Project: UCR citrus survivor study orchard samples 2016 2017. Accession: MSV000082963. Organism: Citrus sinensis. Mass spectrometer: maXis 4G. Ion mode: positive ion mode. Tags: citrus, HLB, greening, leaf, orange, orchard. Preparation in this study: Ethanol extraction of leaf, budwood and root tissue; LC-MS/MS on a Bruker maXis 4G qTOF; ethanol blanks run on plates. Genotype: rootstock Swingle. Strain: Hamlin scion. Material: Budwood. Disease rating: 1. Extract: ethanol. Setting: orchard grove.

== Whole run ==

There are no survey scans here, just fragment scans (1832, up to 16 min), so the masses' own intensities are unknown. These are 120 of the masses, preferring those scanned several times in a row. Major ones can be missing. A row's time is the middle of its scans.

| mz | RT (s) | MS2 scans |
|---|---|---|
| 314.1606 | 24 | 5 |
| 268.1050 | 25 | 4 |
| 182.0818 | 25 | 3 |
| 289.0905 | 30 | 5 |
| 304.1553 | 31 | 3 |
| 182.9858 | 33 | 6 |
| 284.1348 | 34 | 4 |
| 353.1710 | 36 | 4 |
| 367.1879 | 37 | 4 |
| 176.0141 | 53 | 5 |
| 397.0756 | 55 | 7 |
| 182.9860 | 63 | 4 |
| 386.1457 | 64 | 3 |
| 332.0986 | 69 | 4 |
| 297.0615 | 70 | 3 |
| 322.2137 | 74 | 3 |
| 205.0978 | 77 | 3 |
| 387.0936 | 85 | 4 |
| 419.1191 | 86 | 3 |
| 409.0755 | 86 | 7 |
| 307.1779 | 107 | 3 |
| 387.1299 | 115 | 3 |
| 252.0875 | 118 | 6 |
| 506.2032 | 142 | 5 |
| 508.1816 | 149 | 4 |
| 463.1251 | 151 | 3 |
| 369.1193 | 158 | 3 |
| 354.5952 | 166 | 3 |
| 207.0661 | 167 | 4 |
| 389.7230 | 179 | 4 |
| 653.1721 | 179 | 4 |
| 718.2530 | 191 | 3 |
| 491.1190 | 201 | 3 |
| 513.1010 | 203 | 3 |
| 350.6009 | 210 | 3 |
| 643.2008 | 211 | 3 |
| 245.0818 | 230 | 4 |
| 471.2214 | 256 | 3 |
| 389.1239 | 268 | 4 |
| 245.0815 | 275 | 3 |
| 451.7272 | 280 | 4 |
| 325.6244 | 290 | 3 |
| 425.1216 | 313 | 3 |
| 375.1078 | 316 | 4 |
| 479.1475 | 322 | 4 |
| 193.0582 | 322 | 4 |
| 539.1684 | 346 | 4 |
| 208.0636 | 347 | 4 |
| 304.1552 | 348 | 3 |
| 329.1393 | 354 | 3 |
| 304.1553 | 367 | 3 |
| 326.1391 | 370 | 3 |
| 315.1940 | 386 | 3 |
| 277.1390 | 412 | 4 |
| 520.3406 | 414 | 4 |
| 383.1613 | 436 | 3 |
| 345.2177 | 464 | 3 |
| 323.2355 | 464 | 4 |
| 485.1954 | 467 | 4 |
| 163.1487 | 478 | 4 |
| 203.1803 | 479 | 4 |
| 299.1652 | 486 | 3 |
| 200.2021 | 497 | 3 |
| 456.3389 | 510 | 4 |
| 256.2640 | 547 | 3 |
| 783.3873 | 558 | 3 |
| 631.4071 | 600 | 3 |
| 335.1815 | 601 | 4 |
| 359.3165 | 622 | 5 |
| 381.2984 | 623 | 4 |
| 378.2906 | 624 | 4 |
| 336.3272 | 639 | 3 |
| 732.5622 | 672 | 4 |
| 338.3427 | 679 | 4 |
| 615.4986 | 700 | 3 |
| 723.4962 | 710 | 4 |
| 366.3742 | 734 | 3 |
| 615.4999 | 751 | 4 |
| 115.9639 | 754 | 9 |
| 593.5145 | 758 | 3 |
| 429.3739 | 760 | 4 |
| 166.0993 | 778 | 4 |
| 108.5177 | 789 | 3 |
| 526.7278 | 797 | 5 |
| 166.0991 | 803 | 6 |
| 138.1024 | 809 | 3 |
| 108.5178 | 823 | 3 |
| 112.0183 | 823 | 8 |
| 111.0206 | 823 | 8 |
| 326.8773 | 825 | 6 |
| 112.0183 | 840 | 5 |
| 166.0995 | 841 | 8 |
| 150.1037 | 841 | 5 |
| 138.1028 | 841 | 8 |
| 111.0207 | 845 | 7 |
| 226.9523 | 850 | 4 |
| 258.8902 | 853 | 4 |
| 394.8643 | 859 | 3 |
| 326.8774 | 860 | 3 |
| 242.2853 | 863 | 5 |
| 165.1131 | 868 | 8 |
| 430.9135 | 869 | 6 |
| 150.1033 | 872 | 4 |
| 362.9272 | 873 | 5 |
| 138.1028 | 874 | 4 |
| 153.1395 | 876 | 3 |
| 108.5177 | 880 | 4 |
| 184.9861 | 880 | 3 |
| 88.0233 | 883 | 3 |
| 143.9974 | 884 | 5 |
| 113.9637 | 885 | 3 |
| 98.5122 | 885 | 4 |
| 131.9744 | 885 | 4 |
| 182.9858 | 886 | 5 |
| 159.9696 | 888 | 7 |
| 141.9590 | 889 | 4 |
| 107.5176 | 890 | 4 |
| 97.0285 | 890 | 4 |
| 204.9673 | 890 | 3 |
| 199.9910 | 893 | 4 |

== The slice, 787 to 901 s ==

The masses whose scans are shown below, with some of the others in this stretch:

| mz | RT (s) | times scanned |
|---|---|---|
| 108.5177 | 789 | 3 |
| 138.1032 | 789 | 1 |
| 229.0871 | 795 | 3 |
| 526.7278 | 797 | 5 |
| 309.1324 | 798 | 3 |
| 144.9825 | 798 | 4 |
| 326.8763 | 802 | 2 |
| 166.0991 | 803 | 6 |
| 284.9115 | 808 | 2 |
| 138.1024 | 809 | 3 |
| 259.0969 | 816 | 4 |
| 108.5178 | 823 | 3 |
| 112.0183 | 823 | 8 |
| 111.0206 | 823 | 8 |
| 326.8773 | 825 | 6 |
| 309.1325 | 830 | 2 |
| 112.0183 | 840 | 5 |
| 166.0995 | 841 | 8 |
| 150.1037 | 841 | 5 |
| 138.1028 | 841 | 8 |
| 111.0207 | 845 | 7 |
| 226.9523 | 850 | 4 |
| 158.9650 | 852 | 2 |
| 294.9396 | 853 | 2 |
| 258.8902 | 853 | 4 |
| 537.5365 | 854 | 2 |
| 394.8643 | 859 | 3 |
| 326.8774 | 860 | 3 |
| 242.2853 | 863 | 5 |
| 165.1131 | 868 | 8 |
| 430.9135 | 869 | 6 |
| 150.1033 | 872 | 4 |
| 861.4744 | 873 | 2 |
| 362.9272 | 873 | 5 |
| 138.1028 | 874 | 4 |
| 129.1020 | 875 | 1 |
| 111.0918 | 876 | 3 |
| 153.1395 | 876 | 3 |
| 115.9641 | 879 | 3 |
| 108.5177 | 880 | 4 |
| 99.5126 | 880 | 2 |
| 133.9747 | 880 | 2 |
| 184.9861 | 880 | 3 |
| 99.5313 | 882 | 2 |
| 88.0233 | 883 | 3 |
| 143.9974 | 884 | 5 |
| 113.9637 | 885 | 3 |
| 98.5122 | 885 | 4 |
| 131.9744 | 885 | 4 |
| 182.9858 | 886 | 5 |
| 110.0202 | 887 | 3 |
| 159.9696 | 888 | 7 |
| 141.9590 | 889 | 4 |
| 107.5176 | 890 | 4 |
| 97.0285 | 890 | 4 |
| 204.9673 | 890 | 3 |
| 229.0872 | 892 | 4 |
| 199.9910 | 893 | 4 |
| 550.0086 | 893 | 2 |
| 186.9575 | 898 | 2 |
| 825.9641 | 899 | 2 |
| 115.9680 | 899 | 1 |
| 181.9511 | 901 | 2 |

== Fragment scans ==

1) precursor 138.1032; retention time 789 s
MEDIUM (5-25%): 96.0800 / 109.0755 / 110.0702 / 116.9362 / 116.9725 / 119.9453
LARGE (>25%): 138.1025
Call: Ion C7H12N3+, likely [M+H]+ of C7H11N3; structure open. Estimated probability 0.73.
Possible structures for C7H11N3 [M+H]+ (probability): 2,3,4,6,7,8-hexahydropyrido[3,2-d]pyrimidine, C1CN=C2CNCN=C2C1 18%; 6-methyl-2,6-diazabicyclo[3.2.0]heptane-2-carbonitrile, CN1CC2C1CCN2C#N 4%; 2-methyl-4,5,6,7-tetrahydropyrazolo[4,3-c]pyridine, Cn1cc2c(n1)CCNC2 3%; none of these 75%
Annotated peaks: 96.0800 C6H10N+ (CH2N2 lost); 109.0755 C6H9N2+ (CH3N lost); 110.0702 C5H8N3+ (C2H4 lost); 138.1025 C7H12N3+ precursor

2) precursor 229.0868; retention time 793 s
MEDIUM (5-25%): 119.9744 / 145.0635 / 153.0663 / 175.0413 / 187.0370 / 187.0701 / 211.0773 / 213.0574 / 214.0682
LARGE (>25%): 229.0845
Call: Tentative composition C14H13O3+.

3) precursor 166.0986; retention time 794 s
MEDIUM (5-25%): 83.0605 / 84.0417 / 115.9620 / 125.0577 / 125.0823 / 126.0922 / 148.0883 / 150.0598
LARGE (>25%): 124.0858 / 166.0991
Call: Tentative composition C8H12N3O+. A better scan would help confirm this.

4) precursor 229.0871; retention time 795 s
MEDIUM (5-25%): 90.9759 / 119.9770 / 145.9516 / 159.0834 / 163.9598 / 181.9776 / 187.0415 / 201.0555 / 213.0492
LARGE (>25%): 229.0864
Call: Tentative composition C14H13O3+.

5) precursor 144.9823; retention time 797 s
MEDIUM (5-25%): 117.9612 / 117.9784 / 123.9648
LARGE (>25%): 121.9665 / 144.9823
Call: Likely inorganic or metal-containing ion. Estimated probability 0.80.

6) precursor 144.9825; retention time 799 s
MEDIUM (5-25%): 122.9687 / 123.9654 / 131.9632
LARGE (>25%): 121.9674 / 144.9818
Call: Likely inorganic or metal-containing ion. Estimated probability 0.80.

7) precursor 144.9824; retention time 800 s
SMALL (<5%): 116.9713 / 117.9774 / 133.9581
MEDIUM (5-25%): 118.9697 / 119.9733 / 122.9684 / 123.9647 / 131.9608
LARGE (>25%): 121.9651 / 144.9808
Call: Likely inorganic or metal-containing ion. Estimated probability 0.80.

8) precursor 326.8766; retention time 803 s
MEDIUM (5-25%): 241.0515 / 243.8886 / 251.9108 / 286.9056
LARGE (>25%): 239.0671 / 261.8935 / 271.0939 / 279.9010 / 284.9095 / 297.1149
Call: Likely inorganic or metal-containing ion. A better scan would help confirm this. Estimated probability 0.65.

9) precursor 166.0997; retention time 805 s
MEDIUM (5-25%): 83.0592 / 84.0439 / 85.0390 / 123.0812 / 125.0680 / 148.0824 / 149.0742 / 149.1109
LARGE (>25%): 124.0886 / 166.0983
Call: Precursor loses NH3 to 149.0742, C2H2O to 124.0886.

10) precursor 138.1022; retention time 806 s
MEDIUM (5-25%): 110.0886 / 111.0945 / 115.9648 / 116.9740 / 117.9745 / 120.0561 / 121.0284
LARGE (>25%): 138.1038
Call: Tentative composition C7H12N3+.

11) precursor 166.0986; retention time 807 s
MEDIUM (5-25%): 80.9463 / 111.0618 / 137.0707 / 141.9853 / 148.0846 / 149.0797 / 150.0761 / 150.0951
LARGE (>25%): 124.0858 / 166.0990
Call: Tentative composition C8H12N3O+. A better scan would help confirm this.

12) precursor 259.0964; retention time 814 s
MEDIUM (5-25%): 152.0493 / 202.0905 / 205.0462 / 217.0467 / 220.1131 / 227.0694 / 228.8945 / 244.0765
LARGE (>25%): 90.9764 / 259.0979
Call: Tentative composition C15H15O4+.

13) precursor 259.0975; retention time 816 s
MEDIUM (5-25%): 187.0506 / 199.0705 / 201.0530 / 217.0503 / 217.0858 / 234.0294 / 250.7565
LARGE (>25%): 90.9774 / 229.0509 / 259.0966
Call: Composition C15H15O4+; not identified further. A better scan would help confirm this.

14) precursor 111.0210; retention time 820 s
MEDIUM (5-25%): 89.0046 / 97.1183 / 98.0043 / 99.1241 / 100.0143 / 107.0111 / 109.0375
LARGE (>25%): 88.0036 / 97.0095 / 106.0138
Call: Tentative composition C2H8O3P+. A better scan would help confirm this. Some main peaks are unassigned, so the spectrum may be mixed.

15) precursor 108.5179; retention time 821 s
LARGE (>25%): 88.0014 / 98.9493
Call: Likely inorganic or metal-containing ion. A better scan would help confirm this. Estimated probability 0.75.

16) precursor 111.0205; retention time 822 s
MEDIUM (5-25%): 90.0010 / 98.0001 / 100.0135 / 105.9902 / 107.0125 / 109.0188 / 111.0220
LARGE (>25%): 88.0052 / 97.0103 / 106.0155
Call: Tentative composition C2H8O3P+. A better scan would help confirm this.

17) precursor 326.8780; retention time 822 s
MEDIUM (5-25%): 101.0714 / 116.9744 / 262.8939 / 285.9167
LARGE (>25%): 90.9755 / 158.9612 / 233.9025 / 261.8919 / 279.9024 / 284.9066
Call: Likely inorganic or metal-containing ion. A better scan would help confirm this. Estimated probability 0.54.

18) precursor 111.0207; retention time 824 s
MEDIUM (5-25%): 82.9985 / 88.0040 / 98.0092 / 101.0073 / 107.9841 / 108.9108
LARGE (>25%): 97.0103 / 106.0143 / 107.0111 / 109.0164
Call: Tentative composition C2H8O3P+. A better scan would help confirm this.

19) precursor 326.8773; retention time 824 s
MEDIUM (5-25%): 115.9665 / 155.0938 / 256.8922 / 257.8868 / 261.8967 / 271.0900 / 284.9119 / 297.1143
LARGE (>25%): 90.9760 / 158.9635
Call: Likely inorganic or metal-containing ion. A better scan would help confirm this. Estimated probability 0.64.

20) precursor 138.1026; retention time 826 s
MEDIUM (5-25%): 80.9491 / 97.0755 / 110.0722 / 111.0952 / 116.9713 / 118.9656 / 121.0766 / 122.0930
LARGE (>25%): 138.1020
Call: Tentative composition C7H12N3+. A better scan would help confirm this.

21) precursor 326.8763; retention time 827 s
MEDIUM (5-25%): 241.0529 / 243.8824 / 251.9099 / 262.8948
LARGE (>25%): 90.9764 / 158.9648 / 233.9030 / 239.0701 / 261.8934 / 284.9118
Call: Likely salt cluster ion: C2H6O6Cl2Na4K+. A better scan would help confirm this. Estimated probability 0.92.

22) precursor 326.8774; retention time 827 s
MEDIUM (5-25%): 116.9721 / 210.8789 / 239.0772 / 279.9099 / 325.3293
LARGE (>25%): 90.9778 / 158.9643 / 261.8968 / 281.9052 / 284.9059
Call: Likely salt cluster ion: C2H6O6Cl2Na4K+. A better scan would help confirm this. Estimated probability 0.92.

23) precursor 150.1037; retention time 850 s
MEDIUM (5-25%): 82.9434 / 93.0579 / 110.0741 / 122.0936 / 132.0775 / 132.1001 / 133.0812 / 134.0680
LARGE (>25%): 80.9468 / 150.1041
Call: Tentative composition C8H12N3+. A better scan would help confirm this.

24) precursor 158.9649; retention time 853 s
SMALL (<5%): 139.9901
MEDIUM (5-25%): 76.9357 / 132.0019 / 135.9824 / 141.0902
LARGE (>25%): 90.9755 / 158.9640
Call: Likely salt cluster ion. A better scan would help confirm this. Estimated probability 0.93.

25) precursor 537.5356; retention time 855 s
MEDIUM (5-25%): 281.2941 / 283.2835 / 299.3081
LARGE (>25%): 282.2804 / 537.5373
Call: [M+H]+ of C34H68N2O2; a weak lead is N-[2-(hexadecanoylamino)ethyl]hexadecanamide, CCCCCCCCCCCCCCCC(=O)NCCNC(=O)CCCCCCCCCCCCCCC or something close to it. Estimated probability 0.68.
Annotated peaks: 281.2941 C18H37N2+; 282.2804 C18H36NO+; 299.3081 C18H39N2O+; 537.5373 C34H69N2O2+ precursor

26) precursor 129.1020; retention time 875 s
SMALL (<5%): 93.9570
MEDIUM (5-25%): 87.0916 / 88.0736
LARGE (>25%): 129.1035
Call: Composition C6H13N2O+; not identified further. Estimated probability 0.99.
Annotated peaks: 87.0916 C4H11N2+ (C2H2O lost); 129.1035 C6H13N2O+ precursor

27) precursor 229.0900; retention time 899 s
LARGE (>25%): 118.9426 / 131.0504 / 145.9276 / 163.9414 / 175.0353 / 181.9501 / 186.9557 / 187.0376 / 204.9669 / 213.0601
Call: Unassigned.

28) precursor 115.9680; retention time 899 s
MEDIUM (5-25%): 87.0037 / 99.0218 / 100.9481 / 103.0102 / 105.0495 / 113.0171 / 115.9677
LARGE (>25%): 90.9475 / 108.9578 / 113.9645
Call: Likely inorganic or metal-containing ion. Estimated probability 0.80.

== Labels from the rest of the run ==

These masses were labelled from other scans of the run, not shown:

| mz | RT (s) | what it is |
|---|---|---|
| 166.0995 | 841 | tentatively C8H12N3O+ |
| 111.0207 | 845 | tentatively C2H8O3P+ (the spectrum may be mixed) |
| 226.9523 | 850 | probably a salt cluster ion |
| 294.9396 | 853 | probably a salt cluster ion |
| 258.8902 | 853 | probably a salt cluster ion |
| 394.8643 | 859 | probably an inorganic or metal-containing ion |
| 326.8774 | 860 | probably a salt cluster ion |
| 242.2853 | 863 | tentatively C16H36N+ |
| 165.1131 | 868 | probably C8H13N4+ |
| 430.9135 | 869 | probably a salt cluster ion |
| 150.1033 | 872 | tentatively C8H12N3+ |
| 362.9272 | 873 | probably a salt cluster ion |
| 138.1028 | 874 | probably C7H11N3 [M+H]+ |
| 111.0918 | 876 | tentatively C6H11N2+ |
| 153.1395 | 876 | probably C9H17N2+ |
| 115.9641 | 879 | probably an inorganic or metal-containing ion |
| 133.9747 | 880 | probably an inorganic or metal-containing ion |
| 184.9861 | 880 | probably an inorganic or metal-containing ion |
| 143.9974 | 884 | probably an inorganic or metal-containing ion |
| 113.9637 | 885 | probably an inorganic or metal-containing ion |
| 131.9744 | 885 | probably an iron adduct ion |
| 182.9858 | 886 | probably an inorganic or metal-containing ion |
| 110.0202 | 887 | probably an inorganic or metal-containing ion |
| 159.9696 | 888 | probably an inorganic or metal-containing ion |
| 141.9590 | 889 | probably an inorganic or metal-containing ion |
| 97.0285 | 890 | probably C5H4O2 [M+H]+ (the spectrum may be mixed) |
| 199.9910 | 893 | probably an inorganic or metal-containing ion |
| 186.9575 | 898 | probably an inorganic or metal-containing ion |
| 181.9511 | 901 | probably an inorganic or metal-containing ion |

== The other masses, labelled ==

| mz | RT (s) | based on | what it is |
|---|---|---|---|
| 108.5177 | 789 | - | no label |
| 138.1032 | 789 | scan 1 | probably C7H11N3 [M+H]+ |
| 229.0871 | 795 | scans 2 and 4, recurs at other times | tentatively C14H13O3+ (perhaps background, or a peak's tail) |
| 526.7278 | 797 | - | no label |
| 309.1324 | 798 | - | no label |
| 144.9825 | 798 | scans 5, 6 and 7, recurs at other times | probably an inorganic or metal-containing ion (perhaps background, or a peak's tail) |
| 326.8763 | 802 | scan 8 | probably an inorganic or metal-containing ion |
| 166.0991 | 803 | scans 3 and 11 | tentatively C8H12N3O+ |
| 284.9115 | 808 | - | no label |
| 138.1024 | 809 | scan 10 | tentatively C7H12N3+ |
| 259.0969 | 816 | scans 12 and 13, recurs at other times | tentatively C15H15O4+ (perhaps background, or a peak's tail) |
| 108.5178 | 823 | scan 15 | probably an inorganic or metal-containing ion |
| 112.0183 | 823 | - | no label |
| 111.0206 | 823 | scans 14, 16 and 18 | tentatively C2H8O3P+ (the spectrum may be mixed) |
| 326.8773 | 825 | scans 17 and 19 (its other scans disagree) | probably an inorganic or metal-containing ion |
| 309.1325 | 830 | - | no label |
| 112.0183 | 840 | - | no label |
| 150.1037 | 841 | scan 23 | tentatively C8H12N3+ |
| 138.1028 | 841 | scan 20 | tentatively C7H12N3+ |
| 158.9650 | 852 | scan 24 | probably a salt cluster ion |
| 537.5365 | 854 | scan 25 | tentatively N-[2-(hexadecanoylamino)ethyl]hexadecanamide or an isomer, C34H68N2O2 [M+H]+, usually a lab contaminant |
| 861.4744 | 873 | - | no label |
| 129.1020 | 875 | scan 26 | C6H13N2O+ |
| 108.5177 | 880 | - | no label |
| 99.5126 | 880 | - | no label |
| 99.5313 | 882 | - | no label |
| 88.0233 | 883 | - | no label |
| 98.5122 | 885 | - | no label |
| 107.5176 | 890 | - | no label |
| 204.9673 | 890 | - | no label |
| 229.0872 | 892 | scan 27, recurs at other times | no label (perhaps background, or a peak's tail) |
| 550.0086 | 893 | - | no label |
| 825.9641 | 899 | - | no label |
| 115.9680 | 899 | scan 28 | probably an inorganic or metal-containing ion |